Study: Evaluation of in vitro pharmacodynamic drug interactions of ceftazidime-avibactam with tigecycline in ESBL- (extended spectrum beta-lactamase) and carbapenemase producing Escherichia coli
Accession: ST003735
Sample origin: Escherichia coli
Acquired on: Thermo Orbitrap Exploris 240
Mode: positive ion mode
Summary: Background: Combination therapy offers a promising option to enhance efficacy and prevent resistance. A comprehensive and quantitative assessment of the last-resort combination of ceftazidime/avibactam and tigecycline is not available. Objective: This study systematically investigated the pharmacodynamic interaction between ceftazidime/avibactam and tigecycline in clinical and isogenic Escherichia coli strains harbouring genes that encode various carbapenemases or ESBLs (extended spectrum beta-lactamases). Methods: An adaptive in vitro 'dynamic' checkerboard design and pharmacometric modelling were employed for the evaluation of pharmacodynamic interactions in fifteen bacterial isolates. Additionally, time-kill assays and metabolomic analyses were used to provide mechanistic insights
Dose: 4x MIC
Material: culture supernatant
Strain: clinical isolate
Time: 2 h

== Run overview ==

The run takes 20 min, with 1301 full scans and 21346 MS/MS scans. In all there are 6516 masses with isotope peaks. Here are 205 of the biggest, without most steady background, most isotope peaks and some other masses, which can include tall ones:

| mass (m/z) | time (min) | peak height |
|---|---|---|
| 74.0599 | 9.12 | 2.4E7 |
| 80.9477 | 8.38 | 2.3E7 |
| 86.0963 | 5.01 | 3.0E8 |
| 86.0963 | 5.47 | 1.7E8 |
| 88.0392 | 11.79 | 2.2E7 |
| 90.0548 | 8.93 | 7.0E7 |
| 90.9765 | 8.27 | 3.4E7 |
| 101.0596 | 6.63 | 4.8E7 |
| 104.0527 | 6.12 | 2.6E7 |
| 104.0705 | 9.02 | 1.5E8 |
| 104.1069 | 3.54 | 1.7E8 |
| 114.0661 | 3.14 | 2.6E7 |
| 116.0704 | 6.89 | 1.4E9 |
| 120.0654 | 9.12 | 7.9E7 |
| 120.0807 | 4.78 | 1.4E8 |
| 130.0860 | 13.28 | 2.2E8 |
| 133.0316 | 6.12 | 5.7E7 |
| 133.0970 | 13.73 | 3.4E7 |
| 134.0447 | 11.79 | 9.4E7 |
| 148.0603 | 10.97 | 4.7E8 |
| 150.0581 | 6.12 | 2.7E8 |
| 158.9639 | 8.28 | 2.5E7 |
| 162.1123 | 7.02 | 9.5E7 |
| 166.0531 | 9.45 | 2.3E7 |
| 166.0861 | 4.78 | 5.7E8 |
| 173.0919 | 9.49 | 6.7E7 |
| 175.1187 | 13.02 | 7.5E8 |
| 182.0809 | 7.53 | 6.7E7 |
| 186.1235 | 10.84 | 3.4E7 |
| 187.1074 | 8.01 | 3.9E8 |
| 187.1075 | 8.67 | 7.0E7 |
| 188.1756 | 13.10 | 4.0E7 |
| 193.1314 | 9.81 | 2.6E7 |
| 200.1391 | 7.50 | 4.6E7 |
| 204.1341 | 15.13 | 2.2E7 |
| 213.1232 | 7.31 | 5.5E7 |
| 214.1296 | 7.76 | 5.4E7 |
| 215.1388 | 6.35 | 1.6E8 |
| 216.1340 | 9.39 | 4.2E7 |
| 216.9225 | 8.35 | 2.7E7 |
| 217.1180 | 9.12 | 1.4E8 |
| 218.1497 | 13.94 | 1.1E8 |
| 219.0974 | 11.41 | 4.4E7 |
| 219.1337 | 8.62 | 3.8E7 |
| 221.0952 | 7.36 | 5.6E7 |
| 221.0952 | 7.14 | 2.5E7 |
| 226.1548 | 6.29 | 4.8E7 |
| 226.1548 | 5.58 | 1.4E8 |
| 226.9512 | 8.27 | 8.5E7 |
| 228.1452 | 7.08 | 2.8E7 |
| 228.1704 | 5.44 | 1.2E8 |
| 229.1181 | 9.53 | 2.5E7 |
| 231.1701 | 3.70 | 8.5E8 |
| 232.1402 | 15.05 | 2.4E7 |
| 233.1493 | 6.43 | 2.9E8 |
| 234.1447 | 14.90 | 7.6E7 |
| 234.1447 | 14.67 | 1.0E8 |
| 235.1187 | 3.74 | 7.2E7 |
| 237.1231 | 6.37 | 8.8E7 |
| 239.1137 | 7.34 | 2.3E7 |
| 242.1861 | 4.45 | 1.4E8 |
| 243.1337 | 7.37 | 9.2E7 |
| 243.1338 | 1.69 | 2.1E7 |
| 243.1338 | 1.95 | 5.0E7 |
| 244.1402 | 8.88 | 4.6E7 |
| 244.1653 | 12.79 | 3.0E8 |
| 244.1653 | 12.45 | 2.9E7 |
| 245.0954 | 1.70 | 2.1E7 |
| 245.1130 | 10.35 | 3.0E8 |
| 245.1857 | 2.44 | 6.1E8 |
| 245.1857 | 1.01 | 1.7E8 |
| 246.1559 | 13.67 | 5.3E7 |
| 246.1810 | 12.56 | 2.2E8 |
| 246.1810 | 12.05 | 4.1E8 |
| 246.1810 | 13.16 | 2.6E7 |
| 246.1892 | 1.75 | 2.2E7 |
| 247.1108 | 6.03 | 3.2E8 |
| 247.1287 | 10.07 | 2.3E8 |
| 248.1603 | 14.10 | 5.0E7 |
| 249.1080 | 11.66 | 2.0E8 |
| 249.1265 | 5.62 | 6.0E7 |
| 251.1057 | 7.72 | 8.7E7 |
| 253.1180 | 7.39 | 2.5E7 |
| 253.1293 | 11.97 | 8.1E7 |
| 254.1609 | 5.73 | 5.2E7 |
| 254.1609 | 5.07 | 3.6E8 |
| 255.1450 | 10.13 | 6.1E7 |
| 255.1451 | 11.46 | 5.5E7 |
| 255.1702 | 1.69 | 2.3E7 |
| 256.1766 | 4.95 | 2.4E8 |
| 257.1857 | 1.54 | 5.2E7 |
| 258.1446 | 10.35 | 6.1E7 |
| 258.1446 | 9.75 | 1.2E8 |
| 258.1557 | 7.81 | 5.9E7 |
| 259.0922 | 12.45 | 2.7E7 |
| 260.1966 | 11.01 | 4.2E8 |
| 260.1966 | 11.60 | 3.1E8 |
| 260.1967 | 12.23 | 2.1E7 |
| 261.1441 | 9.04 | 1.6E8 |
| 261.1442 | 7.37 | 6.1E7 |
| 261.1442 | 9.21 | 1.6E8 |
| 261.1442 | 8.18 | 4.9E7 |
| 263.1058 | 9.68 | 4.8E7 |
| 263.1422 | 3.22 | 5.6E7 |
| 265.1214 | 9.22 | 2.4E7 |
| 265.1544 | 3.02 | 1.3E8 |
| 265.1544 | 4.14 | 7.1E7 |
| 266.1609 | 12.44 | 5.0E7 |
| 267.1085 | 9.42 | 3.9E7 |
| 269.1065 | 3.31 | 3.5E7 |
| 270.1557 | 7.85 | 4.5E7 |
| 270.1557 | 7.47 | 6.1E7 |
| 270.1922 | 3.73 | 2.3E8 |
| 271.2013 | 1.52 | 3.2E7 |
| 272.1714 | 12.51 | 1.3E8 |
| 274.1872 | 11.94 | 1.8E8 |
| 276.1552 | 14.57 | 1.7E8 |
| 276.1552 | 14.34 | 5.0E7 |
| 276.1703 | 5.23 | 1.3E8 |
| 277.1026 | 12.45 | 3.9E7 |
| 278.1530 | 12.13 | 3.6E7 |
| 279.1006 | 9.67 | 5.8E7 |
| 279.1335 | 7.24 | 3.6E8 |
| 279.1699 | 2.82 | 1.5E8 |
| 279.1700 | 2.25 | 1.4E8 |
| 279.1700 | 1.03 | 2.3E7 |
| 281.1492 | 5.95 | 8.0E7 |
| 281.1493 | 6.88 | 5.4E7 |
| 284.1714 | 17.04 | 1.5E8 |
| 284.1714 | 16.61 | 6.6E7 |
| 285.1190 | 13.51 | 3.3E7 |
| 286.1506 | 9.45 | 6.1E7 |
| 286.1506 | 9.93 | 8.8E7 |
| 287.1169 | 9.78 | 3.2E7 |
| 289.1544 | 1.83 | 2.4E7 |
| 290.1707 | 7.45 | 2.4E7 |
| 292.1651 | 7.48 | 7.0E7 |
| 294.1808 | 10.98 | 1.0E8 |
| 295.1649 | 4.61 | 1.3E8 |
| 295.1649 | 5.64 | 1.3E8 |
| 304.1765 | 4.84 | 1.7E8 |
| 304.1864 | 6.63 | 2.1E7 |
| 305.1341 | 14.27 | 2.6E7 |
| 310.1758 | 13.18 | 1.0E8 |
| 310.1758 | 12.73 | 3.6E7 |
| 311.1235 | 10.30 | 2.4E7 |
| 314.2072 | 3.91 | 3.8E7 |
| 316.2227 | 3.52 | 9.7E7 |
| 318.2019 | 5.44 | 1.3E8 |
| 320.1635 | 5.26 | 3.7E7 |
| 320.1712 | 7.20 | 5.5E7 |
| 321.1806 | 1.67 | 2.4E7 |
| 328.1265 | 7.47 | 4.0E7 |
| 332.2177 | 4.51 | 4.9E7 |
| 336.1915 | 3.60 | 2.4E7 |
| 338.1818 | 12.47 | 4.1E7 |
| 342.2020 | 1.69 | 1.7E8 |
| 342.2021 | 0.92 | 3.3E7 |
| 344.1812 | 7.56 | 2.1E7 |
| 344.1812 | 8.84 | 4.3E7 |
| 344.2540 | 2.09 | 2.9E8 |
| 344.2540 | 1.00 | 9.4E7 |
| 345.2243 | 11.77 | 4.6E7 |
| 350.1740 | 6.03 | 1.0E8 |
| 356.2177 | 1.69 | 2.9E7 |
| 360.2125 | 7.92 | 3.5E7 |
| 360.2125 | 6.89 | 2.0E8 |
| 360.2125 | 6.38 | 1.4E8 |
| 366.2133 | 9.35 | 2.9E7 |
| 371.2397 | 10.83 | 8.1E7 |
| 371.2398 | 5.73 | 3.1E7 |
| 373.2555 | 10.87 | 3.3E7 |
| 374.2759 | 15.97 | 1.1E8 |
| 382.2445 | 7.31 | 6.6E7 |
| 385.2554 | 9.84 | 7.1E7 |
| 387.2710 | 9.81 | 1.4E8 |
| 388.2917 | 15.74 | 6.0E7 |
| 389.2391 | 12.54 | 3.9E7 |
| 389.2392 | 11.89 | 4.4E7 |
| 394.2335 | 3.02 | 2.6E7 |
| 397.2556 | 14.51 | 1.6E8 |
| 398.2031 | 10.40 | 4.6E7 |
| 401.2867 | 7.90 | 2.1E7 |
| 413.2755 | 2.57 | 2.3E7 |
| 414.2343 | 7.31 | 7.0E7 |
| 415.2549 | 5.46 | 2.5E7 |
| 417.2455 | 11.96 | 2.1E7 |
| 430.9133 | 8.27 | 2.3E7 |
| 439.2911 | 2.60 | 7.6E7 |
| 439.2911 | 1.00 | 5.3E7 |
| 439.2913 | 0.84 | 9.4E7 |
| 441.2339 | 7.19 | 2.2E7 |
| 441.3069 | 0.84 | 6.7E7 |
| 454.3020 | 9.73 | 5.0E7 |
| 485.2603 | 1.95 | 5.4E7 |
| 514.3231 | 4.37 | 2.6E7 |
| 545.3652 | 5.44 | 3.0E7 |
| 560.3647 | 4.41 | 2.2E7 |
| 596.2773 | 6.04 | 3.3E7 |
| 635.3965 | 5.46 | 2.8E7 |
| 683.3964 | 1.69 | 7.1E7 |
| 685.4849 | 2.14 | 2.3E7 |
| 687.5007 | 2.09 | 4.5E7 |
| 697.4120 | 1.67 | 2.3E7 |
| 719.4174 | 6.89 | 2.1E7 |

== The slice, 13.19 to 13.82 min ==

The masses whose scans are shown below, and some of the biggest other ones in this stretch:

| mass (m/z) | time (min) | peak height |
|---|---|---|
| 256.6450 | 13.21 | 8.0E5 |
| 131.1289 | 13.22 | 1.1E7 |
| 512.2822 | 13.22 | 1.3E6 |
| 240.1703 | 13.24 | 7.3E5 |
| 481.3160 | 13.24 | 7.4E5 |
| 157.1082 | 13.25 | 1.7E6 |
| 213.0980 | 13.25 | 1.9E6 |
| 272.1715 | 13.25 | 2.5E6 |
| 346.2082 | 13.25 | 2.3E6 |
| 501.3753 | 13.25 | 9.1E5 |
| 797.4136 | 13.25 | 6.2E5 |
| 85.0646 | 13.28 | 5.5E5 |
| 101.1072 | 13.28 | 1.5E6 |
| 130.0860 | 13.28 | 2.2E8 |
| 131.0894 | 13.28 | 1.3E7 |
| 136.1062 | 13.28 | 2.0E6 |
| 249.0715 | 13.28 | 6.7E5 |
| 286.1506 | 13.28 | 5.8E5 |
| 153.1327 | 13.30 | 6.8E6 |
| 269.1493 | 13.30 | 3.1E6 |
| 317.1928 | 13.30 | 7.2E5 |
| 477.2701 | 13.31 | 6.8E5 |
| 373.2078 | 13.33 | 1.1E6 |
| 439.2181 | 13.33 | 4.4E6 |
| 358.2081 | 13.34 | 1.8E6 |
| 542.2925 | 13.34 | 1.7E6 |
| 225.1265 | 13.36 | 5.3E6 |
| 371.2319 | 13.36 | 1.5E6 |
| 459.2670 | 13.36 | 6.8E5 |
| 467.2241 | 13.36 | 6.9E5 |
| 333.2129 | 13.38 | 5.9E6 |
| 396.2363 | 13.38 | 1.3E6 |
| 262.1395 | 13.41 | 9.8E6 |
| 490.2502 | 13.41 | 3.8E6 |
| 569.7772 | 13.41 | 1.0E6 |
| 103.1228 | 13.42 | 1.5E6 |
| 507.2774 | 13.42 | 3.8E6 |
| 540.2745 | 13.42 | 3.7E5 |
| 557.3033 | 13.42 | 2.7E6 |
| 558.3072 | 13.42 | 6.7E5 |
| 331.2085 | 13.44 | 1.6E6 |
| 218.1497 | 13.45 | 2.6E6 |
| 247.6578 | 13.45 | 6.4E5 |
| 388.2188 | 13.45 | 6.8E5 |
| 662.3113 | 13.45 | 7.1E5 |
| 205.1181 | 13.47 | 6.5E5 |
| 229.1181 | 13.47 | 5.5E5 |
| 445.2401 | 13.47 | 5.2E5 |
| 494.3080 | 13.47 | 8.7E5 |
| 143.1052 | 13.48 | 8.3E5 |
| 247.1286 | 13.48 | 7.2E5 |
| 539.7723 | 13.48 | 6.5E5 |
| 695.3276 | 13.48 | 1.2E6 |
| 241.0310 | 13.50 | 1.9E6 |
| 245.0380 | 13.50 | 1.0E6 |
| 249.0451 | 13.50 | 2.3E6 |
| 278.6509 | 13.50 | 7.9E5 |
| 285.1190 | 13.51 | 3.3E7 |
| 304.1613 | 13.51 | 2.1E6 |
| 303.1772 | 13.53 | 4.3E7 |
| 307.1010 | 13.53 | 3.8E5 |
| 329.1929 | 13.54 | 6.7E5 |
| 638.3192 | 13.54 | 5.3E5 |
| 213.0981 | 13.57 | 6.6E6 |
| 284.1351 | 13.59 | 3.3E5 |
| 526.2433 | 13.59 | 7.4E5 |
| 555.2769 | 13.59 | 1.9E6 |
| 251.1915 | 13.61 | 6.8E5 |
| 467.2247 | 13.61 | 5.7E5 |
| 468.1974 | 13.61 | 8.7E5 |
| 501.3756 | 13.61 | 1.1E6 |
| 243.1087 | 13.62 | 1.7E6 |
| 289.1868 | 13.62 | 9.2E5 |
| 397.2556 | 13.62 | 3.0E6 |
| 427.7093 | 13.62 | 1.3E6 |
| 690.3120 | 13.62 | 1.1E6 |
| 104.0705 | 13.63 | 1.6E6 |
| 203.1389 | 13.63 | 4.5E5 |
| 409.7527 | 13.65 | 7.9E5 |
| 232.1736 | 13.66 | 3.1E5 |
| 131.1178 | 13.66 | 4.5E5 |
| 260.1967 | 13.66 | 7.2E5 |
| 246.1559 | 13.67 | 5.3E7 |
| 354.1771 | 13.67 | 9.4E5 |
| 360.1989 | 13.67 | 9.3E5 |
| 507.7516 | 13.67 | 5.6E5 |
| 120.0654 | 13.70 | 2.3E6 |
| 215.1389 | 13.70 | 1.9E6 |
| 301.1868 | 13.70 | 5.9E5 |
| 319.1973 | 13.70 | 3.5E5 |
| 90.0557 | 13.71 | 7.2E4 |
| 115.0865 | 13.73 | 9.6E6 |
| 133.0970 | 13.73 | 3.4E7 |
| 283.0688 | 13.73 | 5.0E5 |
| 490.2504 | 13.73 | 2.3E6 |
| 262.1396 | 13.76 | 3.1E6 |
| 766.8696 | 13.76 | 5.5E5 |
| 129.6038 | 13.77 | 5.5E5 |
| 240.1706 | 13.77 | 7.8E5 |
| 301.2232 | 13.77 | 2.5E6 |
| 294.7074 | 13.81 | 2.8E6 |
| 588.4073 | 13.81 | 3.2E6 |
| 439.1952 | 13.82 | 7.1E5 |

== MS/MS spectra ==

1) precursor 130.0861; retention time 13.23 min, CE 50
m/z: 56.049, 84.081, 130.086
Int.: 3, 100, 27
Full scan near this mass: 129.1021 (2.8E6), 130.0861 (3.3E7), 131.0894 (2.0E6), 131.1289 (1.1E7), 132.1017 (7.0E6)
Ion C6H12NO2+, likely [M+H]+ of C6H11NO2; structure open.
Peak formulas, by exact mass:
84.081: C5H10N+ (loss of CH2O2)
130.086: C6H12NO2+ precursor
Possible structures for C6H11NO2 [M+H]+ (probability):
Pipecolic acid, O=C(O)C1CCCCN1, p=0.34
something else, p=0.66

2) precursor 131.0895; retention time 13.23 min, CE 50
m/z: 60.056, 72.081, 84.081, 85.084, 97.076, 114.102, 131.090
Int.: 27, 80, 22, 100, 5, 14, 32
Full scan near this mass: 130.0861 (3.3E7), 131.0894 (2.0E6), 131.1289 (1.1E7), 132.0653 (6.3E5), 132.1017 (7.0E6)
The ion is C6H12NO2+. The selected precursor is its M+1 isotope peak. The spectrum may be mixed.

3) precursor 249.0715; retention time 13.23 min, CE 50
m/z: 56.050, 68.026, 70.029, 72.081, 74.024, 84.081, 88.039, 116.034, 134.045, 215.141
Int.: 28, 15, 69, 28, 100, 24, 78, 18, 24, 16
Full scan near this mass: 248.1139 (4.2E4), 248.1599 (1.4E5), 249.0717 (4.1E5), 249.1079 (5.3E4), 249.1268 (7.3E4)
[M+H]+ of C8H12N2O7; a weak lead is Aspartyl-Aspartate, NC(CC(=O)O)C(=O)NC(CC(=O)O)C(=O)O or something close to it.
Peak formulas, by exact mass:
56.050: C3H6N+
70.029: C3H4NO+
72.081: C4H10N+
74.024: C2H4NO2+
84.081: C5H10N+
88.039: C3H6NO2+
116.034: C4H6NO3+
134.045: C4H8NO4+

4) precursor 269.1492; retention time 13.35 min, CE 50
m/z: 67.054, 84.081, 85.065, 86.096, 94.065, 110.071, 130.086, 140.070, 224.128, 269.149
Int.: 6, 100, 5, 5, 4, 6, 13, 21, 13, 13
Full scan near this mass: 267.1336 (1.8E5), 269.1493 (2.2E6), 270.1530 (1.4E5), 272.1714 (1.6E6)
Ion C13H21N2O4+, likely [M+H]+ of C13H20N2O4; structure open. Class: Carboxylic acids and derivatives.
Peak formulas, by exact mass:
67.054: C5H7+
84.081: C5H10N+
85.065: C5H9O+
86.096: C5H12N+
130.086: C6H12NO2+
140.070: C7H10NO2+
224.128: C12H18NO3+ (loss of CH3NO)
269.149: C13H21N2O4+ precursor

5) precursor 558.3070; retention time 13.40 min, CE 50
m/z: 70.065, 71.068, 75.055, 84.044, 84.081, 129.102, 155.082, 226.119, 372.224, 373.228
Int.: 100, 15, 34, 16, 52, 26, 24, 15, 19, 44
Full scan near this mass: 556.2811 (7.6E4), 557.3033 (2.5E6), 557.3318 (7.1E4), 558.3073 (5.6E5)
Ion C23H41N8O8+, likely [M+H]+ of C23H40N8O8; structure open. The selected precursor is its M+1 isotope peak.

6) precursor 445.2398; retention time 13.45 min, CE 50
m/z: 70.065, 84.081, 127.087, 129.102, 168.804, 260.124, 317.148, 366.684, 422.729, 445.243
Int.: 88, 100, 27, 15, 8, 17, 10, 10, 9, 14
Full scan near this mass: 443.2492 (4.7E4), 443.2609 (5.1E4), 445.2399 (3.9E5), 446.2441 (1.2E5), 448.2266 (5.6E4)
Ion C18H33N6O7+, likely [M+H]+ of C18H32N6O7; structure open.
Peak formulas, by exact mass:
70.065: C4H8N+
84.081: C5H10N+
127.087: C6H11N2O+
129.102: C6H13N2O+
260.124: C10H18N3O5+
317.148: C15H19N5O3+•
445.243: C18H33N6O7+ precursor

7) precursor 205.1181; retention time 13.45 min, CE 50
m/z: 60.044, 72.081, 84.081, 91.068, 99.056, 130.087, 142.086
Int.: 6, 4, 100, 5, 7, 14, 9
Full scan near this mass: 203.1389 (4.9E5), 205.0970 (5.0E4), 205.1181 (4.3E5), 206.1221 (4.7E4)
Ion C8H17N2O4+, likely [M+H]+ of C8H16N2O4; structure open. Class: Carboxylic acids and derivatives.
Peak formulas, by exact mass:
60.044: C2H6NO+
72.081: C4H10N+
84.081: C5H10N+
99.056: C4H7N2O+
130.087: C6H12NO2+ (loss of C2H5NO2)
142.086: C7H12NO2+ (loss of CH5NO2)
Possible structures for C8H16N2O4 [M+H]+ (probability):
CML - carboxymethyl lysine, NC(CCCCNCC(=O)O)C(=O)O, p=0.28
something else, p=0.72

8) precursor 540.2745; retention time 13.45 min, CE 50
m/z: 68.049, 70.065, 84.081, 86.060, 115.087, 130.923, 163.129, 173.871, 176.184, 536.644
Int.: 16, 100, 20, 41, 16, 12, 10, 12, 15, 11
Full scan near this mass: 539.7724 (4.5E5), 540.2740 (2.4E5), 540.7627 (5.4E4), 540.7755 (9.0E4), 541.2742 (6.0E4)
Small ions: 86.060 C4H8NO+, 84.081 C5H10N+, 70.065 C4H8N+, 68.049 C4H6N+. Commonly read as 84.081 (lysine or pipecolate immonium), 70.065 (proline immonium), though other structures fit. Formula candidates: C34H38NO5+ 0.45. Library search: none.

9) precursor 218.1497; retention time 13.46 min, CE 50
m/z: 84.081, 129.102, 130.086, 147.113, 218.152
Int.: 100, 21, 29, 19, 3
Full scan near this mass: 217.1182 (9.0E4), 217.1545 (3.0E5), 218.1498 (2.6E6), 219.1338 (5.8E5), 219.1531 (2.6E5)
The ion is C9H20N3O3+. Class: Carboxylic acids and derivatives.
Peak formulas, by exact mass:
84.081: C5H10N+
129.102: C6H13N2O+ (loss of C3H7NO2)
130.086: C6H12NO2+ (loss of C3H8N2O)
147.113: C6H15N2O2+ (loss of C3H5NO)
218.152: C9H20N3O3+ precursor

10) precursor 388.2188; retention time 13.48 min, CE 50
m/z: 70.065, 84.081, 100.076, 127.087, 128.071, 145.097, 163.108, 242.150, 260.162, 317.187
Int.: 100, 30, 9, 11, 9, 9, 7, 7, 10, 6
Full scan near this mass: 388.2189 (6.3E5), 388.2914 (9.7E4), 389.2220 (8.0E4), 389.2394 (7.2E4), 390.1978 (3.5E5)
Ion C16H30N5O6+, likely [M+H]+ of C16H29N5O6; structure open.
Peak formulas, by exact mass:
70.065: C4H8N+
84.081: C5H10N+
100.076: C5H10NO+
127.087: C6H11N2O+
128.071: C6H10NO2+
145.097: C6H13N2O2+
163.108: C6H15N2O3+
242.150: C11H20N3O3+

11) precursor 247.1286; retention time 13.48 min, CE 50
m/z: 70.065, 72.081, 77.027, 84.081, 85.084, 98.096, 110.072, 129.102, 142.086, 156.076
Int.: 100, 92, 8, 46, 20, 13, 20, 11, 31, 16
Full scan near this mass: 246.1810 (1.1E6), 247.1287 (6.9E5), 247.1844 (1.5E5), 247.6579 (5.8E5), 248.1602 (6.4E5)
Ion C10H19N2O5+, likely [M+H]+ of C10H18N2O5; structure open.
Peak formulas, by exact mass:
70.065: C4H8N+
72.081: C4H10N+
84.081: C5H10N+
98.096: C6H12N+
129.102: C6H13N2O+
142.086: C7H12NO2+

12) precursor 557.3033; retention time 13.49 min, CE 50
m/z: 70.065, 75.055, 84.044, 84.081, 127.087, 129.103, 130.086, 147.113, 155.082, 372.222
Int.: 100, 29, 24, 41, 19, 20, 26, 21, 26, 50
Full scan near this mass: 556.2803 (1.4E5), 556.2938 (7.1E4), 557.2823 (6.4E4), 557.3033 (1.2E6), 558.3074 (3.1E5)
Ion C23H41N8O8+, likely [M+H]+ of C23H40N8O8; structure open.
Peak formulas, by exact mass:
70.065: C4H8N+
75.055: C2H7N2O+
84.044: C4H6NO+
84.081: C5H10N+
127.087: C6H11N2O+
129.103: C6H13N2O+
130.086: C6H12NO2+
147.113: C6H15N2O2+
155.082: C7H11N2O2+
Possible structures for C23H40N8O8 [M+H]+ (probability):
CC(NC(=O)CNC(=O)C1CCCN1C(=O)C(CCC(N)=O)NC(=O)CN)C(=O)NC(CCCCN)C(=O)O (in silico), p=0.16
something else, p=0.84

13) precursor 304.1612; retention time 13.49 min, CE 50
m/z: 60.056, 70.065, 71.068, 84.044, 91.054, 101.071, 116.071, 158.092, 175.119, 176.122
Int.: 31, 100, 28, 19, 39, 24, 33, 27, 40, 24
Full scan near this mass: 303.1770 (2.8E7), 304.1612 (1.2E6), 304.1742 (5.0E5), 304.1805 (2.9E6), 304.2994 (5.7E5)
Ion C11H22N5O5+, likely [M+H]+ of C11H21N5O5; structure open.
Peak formulas, by exact mass:
70.065: C4H8N+
84.044: C4H6NO+
91.054: C7H7+
101.071: C4H9N2O+
116.071: C5H10NO2+
158.092: C6H12N3O2+
175.119: C6H15N4O2+

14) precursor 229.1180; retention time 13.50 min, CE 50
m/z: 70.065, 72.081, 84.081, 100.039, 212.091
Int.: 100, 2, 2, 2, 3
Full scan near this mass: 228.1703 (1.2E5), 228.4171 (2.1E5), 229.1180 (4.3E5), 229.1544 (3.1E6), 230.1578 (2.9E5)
Ion C10H17N2O4+, likely [M+H]+ of C10H16N2O4; structure open. Class: Carboxylic acids and derivatives.
Peak formulas, by exact mass:
70.065: C4H8N+

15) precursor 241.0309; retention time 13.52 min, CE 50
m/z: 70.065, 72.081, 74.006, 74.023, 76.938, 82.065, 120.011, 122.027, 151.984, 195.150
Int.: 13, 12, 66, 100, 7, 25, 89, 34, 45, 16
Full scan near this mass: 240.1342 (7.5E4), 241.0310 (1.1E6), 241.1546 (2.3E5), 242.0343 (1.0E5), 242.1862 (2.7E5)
Level 2: Cystine | C6H12N2O4S2 | [M+H]+ | C(=O)(O)C(N)CSSCC(N)C(=O)O A positional isomer or stereoisomer could give the same spectrum.
Peak formulas, by exact mass:
74.006: C2H4NS+
74.023: C2H4NO2+
120.011: C3H6NO2S+
122.027: C3H8NO2S+
151.984: C3H6NO2S2+ (loss of C3H7NO2)

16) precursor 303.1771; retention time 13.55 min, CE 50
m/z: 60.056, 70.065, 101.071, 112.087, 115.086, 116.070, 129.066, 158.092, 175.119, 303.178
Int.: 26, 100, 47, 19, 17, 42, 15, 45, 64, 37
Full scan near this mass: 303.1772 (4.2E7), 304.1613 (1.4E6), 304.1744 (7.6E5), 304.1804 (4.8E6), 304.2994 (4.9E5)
The ion is C11H23N6O4+. Class: Polypeptides.
Peak formulas, by exact mass:
70.065: C4H8N+
101.071: C4H9N2O+
112.087: C5H10N3+
115.086: C5H11N2O+
116.070: C5H10NO2+
129.066: C5H9N2O2+
158.092: C6H12N3O2+
175.119: C6H15N4O2+
303.178: C11H23N6O4+ precursor

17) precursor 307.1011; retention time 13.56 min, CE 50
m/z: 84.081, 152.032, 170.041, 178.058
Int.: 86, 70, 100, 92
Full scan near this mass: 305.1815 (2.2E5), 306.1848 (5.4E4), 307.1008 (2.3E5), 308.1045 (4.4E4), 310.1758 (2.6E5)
Ion C11H16N4NaO5+, likely [M+Na]+ of C11H16N4O5; structure open.
Peak formulas, by exact mass:
84.081: C5H10N+
152.032: C5H7NNaO3+
170.041: C5H9NNaO4+
178.058: C6H9N3NaO2+
Possible structures for C11H16N4O5 [M+Na]+ (probability):
gamma-Glu-His, NC(CCC(=O)NC(Cc1cnc[nH]1)C(=O)O)C(=O)O, p=0.10
Histidylglutamic acid, NC(Cc1c[nH]cn1)C(=O)NC(CCC(=O)O)C(=O)O, p=0.05
something else, p=0.85

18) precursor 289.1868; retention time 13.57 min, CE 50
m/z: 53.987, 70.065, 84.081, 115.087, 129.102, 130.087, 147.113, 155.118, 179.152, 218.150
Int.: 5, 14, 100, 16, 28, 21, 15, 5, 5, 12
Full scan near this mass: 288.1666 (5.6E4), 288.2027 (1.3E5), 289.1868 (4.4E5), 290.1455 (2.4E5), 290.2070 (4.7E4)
Ion C12H25N4O4+, likely [M+H]+ of C12H24N4O4; structure open.
Peak formulas, by exact mass:
70.065: C4H8N+
84.081: C5H10N+
115.087: C5H11N2O+
129.102: C6H13N2O+
130.087: C6H12NO2+
147.113: C6H15N2O2+
155.118: C8H15N2O+
218.150: C9H20N3O3+ (loss of C3H5NO)
Possible structures for C12H24N4O4 [M+H]+ (probability):
alanylalanyllysine, CC(N)C(=O)NC(C)C(=O)NC(CCCCN)C(=O)O, p=0.42
something else, p=0.58

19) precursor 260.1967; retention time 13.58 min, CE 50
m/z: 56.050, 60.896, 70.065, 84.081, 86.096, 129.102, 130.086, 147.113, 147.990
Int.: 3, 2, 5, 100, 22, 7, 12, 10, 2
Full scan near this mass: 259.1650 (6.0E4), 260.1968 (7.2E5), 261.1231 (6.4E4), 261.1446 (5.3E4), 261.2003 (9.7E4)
Ion C12H26N3O3+, likely [M+H]+ of C12H25N3O3; structure open.
Peak formulas, by exact mass:
70.065: C4H8N+
84.081: C5H10N+
86.096: C5H12N+
129.102: C6H13N2O+
130.086: C6H12NO2+
147.113: C6H15N2O2+

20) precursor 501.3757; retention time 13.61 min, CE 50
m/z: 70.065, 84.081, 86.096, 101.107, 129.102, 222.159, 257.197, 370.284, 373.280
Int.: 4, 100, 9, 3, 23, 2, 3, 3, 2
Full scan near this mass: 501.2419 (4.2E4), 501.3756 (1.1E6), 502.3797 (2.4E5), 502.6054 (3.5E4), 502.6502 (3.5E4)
The ion is C24H49N6O5+.
Peak formulas, by exact mass:
70.065: C4H8N+
84.081: C5H10N+
86.096: C5H12N+
129.102: C6H13N2O+

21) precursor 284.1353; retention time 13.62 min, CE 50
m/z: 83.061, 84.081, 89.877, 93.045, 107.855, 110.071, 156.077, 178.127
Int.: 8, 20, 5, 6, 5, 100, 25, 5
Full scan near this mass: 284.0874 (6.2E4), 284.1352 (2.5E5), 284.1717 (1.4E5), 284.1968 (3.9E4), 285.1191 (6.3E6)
Ion C11H18N5O4+, likely [M+H]+ of C11H17N5O4; structure open.
Peak formulas, by exact mass:
83.061: C4H7N2+
84.081: C5H10N+
93.045: C5H5N2+
110.071: C5H8N3+
156.077: C6H10N3O2+

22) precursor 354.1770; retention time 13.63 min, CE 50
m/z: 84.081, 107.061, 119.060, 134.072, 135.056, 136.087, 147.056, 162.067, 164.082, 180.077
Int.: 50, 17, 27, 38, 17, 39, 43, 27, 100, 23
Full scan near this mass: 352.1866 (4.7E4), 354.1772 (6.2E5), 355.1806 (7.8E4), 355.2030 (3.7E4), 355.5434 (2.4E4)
Ion C15H24N5O5+, likely [M+H]+ of C15H23N5O5; structure open.
Peak formulas, by exact mass:
84.081: C5H10N+
107.061: C6H7N2+
119.060: C7H7N2+
134.072: C7H8N3+
135.056: C7H7N2O+
136.087: C7H10N3+
147.056: C8H7N2O+
162.067: C8H8N3O+
164.082: C8H10N3O+
180.077: C8H10N3O2+

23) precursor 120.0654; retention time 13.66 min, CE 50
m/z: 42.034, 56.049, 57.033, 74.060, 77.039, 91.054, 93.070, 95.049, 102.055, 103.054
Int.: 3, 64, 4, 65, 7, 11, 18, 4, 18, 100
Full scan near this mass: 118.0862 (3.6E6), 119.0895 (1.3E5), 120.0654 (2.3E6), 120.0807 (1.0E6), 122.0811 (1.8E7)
The ion is C4H10NO3+. Class: Carboxylic acids and derivatives.
Peak formulas, by exact mass:
56.049: C3H6N+ (loss of CH2O2 + H2O)
57.033: C3H5O+ (loss of CH5NO2)
74.060: C3H8NO+ (loss of CH2O2)
102.055: C4H8NO2+ (loss of H2O)

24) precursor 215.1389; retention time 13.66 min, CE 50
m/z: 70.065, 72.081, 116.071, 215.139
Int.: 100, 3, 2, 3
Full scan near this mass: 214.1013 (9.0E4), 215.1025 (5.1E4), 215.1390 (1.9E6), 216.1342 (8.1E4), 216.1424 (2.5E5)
[M+H]+ of C10H18N2O3; probably H-Pro-Val-OH, CC(C)C(NC(=O)C1CCCN1)C(=O)O or a near isomer.
Peak formulas, by exact mass:
70.065: C4H8N+
215.139: C10H19N2O3+ precursor

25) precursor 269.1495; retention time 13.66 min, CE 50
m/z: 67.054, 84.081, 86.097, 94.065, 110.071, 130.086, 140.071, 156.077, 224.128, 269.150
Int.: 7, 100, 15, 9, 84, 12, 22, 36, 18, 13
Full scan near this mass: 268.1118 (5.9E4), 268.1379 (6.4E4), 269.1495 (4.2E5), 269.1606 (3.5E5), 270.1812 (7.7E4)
Best ion formula, uncertain: C13H21N2O4+.
Peak formulas, by exact mass:
67.054: C5H7+
84.081: C5H10N+
86.097: C5H12N+
94.065: C6H8N+
130.086: C6H12NO2+
140.071: C7H10NO2+
224.128: C12H18NO3+ (loss of CH3NO)
269.150: C13H21N2O4+ precursor

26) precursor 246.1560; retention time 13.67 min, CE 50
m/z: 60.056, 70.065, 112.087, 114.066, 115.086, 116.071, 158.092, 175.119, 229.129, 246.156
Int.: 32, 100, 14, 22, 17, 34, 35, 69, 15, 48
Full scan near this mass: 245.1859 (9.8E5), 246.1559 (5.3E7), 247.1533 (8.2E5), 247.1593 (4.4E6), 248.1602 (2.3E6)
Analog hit: 2-(2-amino-5-carbamimidamidopentanamido)-3-methylpentanoic acid | CCC(C)C(NC(=O)C(N)CCCN=C(N)N)C(=O)O | [M+H]+ | delta -42.0470 | -C3H6. (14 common, 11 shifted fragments) Likely C9H19N5O3, observed as [M+H]+. Treat the relationship as a lead only.
Peak formulas, by exact mass:
70.065: C4H8N+
112.087: C5H10N3+
114.066: C4H8N3O+
115.086: C5H11N2O+
116.071: C5H10NO2+
158.092: C6H12N3O2+ (loss of C3H8N2O)
175.119: C6H15N4O2+ (loss of C3H5NO)
229.129: C9H17N4O3+ (loss of NH3)
246.156: C9H20N5O3+ precursor

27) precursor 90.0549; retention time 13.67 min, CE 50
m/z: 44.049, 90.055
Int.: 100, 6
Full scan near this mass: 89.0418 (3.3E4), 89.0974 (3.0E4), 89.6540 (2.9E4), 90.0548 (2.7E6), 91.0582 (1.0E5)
[M+H]+ of C3H7NO2; best candidate, uncertain: Alanine, CC(N)C(=O)O.
Peak formulas, by exact mass:
44.049: C2H6N+ (loss of CH2O2)
90.055: C3H8NO2+ precursor
Possible structures for C3H7NO2 [M+H]+ (probability):
Alanine, CC(N)C(=O)O, p=0.51
Sarcosine, CNCC(=O)O, p=0.13
something else, p=0.36

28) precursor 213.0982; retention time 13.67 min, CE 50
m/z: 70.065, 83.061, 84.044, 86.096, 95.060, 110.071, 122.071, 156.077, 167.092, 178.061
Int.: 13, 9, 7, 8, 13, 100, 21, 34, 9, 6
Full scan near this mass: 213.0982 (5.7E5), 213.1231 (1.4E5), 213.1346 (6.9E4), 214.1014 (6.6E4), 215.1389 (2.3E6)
[M+H]+ of C8H12N4O3; probably Gly-his, NCC(=O)NC(Cc1cnc[nH]1)C(=O)O or a near isomer.
Peak formulas, by exact mass:
70.065: C4H8N+
83.061: C4H7N2+
84.044: C4H6NO+
86.096: C5H12N+
95.060: C5H7N2+
110.071: C5H8N3+
122.071: C6H8N3+ (loss of C2H5NO3)
156.077: C6H10N3O2+ (loss of C2H3NO)
167.092: C7H11N4O+ (loss of CH2O2)
178.061: C8H8N3O2+ (loss of H2O + NH3)

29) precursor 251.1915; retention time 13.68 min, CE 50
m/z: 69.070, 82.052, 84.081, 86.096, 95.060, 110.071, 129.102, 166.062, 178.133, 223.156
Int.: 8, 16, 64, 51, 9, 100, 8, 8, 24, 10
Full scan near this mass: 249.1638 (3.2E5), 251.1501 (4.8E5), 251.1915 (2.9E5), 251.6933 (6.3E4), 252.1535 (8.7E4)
Small ions: 86.096 C5H12N+. Commonly read as 86.096 (leucine or isoleucine immonium), though other structures fit. No confident formula. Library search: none. The spectrum may be mixed.

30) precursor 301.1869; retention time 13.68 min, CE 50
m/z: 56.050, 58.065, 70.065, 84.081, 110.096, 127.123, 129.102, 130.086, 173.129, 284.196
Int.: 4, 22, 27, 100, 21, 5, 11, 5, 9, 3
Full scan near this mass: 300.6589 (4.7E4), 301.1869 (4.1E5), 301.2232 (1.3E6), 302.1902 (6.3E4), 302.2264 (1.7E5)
Ion C13H25N4O4+, likely [M+H]+ of C13H24N4O4; structure open.
Peak formulas, by exact mass:
56.050: C3H6N+
58.065: C3H8N+
70.065: C4H8N+
84.081: C5H10N+
110.096: C7H12N+
127.123: C7H15N2+
129.102: C6H13N2O+
130.086: C6H12NO2+
173.129: C8H17N2O2+

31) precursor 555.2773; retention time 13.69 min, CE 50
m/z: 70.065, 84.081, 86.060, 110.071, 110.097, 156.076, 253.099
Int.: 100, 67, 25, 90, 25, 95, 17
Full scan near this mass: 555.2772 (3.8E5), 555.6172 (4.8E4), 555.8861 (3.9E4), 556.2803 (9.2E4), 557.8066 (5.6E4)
Small ions: 156.076 C6H10N3O2+, 110.097 C7H12N+, 110.071 C5H8N3+, 86.060 C4H8NO+, 84.081 C5H10N+, 70.065 C4H8N+. Commonly read as 110.071 (histidine immonium), 84.081 (lysine or pipecolate immonium), 70.065 (proline immonium), though other structures fit. No confident formula. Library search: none.

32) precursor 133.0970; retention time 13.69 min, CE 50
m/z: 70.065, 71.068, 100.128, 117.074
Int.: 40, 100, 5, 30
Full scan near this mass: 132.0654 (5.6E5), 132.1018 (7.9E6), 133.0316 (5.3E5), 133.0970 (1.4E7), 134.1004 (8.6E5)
Ion C5H13N2O2+, likely [M+H]+ of C5H12N2O2; structure open. Much of the strong signal is not assigned to this ion.

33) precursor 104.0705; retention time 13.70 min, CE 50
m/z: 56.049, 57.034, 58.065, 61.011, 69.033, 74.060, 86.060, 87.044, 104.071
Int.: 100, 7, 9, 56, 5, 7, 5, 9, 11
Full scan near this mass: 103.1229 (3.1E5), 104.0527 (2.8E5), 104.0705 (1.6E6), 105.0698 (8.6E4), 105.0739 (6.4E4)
Ion C4H10NO2+, likely [M+H]+ of C4H9NO2; structure open.
Peak formulas, by exact mass:
56.049: C3H6N+ (loss of CH4O2)
57.034: C3H5O+ (loss of CH5NO)
58.065: C3H8N+ (loss of CH2O2)
69.033: C4H5O+ (loss of H2O + NH3)
74.060: C3H8NO+ (loss of CH2O)
86.060: C4H8NO+ (loss of H2O)
87.044: C4H7O2+ (loss of NH3)
104.071: C4H10NO2+ precursor
Possible structures for C4H9NO2 [M+H]+ (probability):
(3-aminooxetan-3-yl)methanol, NC1(CO)COC1, p=0.11
something else, p=0.89

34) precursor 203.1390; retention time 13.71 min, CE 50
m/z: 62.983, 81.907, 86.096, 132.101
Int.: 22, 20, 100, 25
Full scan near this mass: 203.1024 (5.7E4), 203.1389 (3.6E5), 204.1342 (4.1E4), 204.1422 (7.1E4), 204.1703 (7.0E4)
Ion C9H19N2O3+, likely [M+H]+ of C9H18N2O3; structure open.
Peak formulas, by exact mass:
86.096: C5H12N+
132.101: C6H14NO2+ (loss of C3H5NO)

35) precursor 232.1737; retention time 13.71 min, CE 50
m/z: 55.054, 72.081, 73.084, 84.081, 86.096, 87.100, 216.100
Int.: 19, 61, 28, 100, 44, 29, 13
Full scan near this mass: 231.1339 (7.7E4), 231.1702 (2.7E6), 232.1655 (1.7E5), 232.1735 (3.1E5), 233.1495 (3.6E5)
[M+H]+ of C11H22N2O3; a weak lead is ValylIsoleucine, CCC(C)C(NC(=O)C(N)C(C)C)C(=O)O or something close to it. The selected precursor is its M+1 isotope peak.

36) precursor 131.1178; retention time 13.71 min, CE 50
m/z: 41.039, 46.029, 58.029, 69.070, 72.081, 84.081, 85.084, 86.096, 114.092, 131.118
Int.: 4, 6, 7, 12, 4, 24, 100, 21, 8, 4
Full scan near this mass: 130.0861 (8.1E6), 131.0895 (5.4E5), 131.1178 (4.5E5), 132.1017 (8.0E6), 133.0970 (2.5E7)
The ion is C6H15N2O+. Much of the strong signal is not assigned to this ion. The spectrum may be mixed.

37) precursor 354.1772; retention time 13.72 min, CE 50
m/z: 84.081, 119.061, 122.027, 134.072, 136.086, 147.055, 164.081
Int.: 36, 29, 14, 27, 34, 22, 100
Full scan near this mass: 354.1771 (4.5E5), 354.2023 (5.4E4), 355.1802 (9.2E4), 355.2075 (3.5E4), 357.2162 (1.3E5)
Ion C15H24N5O5+, likely [M+H]+ of C15H23N5O5; structure open.
Peak formulas, by exact mass:
84.081: C5H10N+
119.061: C7H7N2+
134.072: C7H8N3+
136.086: C7H10N3+
147.055: C8H7N2O+
164.081: C8H10N3O+

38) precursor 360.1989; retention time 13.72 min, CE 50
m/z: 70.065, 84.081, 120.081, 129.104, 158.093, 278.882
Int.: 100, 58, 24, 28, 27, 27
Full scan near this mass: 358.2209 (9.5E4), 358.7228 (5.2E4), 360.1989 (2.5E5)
Ion C13H26N7O5+, likely [M+H]+ of C13H25N7O5; structure open. Class: Polypeptides. This scan alone may not settle the call.
Peak formulas, by exact mass:
70.065: C4H8N+
84.081: C5H10N+
120.081: C8H10N+

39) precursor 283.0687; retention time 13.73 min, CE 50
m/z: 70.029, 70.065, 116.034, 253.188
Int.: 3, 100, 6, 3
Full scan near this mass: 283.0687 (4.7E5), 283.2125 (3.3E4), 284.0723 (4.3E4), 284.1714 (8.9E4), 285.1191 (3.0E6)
The ion is C10H16KN2O5+. This ion alone may not settle the call.
Peak formulas, by exact mass:
70.065: C4H8N+
116.034: C4H6NO3+

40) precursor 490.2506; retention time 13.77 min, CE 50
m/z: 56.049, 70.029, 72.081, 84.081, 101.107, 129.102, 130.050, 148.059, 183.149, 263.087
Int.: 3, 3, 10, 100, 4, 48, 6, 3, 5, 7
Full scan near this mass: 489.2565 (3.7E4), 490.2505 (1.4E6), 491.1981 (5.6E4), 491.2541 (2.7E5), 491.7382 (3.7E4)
The ion is C20H36N5O9+.
Peak formulas, by exact mass:
72.081: C4H10N+
84.081: C5H10N+
101.107: C5H13N2+
129.102: C6H13N2O+
130.050: C5H8NO3+
183.149: C10H19N2O+
263.087: C9H15N2O7+

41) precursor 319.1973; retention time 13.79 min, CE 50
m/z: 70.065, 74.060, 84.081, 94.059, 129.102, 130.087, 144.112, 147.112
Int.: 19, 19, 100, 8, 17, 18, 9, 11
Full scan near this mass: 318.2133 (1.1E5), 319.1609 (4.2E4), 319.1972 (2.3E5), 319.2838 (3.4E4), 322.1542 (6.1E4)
Ion C13H27N4O5+, likely [M+H]+ of C13H26N4O5; structure open.
Peak formulas, by exact mass:
70.065: C4H8N+
74.060: C3H8NO+
84.081: C5H10N+
129.102: C6H13N2O+
130.087: C6H12NO2+
144.112: C6H14N3O+
147.112: C6H15N2O2+

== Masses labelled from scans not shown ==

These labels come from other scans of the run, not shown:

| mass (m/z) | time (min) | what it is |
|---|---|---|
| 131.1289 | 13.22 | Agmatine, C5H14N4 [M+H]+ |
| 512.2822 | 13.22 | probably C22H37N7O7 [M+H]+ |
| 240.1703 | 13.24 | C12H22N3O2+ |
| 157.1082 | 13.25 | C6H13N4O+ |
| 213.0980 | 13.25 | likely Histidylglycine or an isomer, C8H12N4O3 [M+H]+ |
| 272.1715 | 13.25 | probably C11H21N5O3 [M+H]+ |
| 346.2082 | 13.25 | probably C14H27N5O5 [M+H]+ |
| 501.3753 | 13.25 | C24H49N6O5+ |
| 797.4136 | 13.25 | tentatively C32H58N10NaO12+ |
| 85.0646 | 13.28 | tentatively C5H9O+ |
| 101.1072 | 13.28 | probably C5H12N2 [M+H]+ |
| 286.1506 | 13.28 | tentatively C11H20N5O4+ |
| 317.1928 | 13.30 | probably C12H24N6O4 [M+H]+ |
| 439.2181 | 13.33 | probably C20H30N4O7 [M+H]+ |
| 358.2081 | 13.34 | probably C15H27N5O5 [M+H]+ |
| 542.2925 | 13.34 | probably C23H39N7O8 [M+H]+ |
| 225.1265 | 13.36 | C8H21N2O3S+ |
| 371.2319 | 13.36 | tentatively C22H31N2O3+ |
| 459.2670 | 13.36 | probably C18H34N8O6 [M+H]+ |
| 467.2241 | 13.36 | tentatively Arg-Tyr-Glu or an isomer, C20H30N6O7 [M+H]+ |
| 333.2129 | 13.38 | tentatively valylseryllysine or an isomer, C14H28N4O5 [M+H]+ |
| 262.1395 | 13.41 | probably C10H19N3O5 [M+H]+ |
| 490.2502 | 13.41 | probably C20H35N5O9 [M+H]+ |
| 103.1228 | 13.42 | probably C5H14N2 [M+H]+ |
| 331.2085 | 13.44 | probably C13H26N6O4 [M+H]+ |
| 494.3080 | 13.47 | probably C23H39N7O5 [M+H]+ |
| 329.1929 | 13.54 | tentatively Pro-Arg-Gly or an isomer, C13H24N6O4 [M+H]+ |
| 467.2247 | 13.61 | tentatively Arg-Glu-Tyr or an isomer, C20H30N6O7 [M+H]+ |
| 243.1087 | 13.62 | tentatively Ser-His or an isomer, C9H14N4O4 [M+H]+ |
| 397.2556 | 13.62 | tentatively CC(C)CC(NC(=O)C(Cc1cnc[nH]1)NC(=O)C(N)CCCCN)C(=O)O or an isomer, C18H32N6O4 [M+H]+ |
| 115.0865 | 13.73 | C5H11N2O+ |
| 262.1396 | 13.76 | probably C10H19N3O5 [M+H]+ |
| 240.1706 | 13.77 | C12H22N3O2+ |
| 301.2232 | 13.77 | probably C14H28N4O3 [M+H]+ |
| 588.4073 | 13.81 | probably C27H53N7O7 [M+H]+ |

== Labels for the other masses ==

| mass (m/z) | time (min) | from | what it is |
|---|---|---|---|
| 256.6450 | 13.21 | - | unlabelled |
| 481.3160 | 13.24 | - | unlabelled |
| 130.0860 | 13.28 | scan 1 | probably C6H11NO2 [M+H]+ |
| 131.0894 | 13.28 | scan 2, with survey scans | probably an isotope peak of 130.0860 |
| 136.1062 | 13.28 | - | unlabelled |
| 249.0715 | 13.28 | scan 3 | tentatively Aspartyl-Aspartate or an isomer, C8H12N2O7 [M+H]+ |
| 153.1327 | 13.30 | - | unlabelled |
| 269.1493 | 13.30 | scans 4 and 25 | probably C13H20N2O4 [M+H]+ |
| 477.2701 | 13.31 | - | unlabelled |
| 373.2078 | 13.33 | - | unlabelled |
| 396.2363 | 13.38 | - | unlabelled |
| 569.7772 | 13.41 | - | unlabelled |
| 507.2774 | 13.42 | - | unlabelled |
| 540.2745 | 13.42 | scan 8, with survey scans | probably an isotope peak of 539.7723 |
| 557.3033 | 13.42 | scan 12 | probably C23H40N8O8 [M+H]+ |
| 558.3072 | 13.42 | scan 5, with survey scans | probably an isotope peak of 557.3033 |
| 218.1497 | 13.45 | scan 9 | C9H20N3O3+ |
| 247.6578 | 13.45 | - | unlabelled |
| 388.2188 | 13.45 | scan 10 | probably C16H29N5O6 [M+H]+ |
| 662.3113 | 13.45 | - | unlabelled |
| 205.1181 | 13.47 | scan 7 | probably C8H16N2O4 [M+H]+ |
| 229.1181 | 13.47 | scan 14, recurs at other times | probably C10H16N2O4 [M+H]+ (perhaps background, or a peak's tail) |
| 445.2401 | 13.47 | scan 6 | probably C18H32N6O7 [M+H]+ |
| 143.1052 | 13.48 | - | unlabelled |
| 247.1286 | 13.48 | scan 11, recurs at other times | probably C10H18N2O5 [M+H]+ (perhaps background, or a peak's tail) |
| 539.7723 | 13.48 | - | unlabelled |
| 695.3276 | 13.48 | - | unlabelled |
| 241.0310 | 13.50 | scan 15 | putatively Cystine, C6H12N2O4S2 [M+H]+ |
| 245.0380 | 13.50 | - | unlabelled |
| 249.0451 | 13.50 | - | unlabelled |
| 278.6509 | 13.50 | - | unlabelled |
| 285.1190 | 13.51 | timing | probably [M+H]+ of the molecule that gives 307.1010 (C11H16N4O5) |
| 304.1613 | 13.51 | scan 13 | probably C11H21N5O5 [M+H]+ |
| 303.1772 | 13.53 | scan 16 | C11H23N6O4+ |
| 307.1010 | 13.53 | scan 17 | probably C11H16N4O5 [M+Na]+ |
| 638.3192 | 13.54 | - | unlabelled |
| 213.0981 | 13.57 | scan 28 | likely Gly-his or an isomer, C8H12N4O3 [M+H]+ |
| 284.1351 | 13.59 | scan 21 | probably C11H17N5O4 [M+H]+ |
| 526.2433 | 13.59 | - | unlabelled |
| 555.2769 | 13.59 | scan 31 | unlabelled |
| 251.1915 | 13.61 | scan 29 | unlabelled |
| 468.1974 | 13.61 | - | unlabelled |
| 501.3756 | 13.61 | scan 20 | C24H49N6O5+ |
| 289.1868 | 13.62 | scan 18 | probably C12H24N4O4 [M+H]+ |
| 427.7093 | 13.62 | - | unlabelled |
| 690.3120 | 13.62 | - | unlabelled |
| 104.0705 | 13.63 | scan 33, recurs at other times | probably C4H9NO2 [M+H]+ (perhaps background, or a peak's tail) |
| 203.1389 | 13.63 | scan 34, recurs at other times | probably C9H18N2O3 [M+H]+ (perhaps background, or a peak's tail) |
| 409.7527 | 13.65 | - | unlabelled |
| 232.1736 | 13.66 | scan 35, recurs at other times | perhaps an isotope peak of C11H23N2O3+ (perhaps background, or a peak's tail) |
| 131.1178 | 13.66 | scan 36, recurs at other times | probably C6H15N2O+ (the spectrum may be mixed) (perhaps background, or a peak's tail) |
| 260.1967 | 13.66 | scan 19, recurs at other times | probably C12H25N3O3 [M+H]+ (perhaps background, or a peak's tail) |
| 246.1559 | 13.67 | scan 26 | probably C9H19N5O3 [M+H]+ |
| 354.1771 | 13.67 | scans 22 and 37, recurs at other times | probably C15H23N5O5 [M+H]+ (perhaps background, or a peak's tail) |
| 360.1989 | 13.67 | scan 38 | probably C13H25N7O5 [M+H]+ |
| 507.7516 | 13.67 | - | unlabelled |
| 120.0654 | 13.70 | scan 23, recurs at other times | C4H10NO3+ (perhaps background, or a peak's tail) |
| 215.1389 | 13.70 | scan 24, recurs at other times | likely H-Pro-Val-OH or an isomer, C10H18N2O3 [M+H]+ (perhaps background, or a peak's tail) |
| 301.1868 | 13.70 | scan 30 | probably C13H24N4O4 [M+H]+ |
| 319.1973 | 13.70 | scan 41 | probably C13H26N4O5 [M+H]+ |
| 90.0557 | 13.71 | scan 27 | tentatively Alanine, C3H7NO2 [M+H]+ |
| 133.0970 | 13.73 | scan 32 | probably C5H12N2O2 [M+H]+ (the spectrum may be mixed) |
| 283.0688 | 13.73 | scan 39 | probably C10H16KN2O5+ |
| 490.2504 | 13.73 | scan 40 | C20H36N5O9+ |
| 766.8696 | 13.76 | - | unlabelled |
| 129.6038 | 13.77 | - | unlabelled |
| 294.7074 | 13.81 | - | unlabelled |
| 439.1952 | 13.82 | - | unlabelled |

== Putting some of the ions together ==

- At 13.53 min, 2 masses probably come from one molecule, C11H16N4O5: 307.1010 [M+Na]+ and 285.1190 [M+H]+.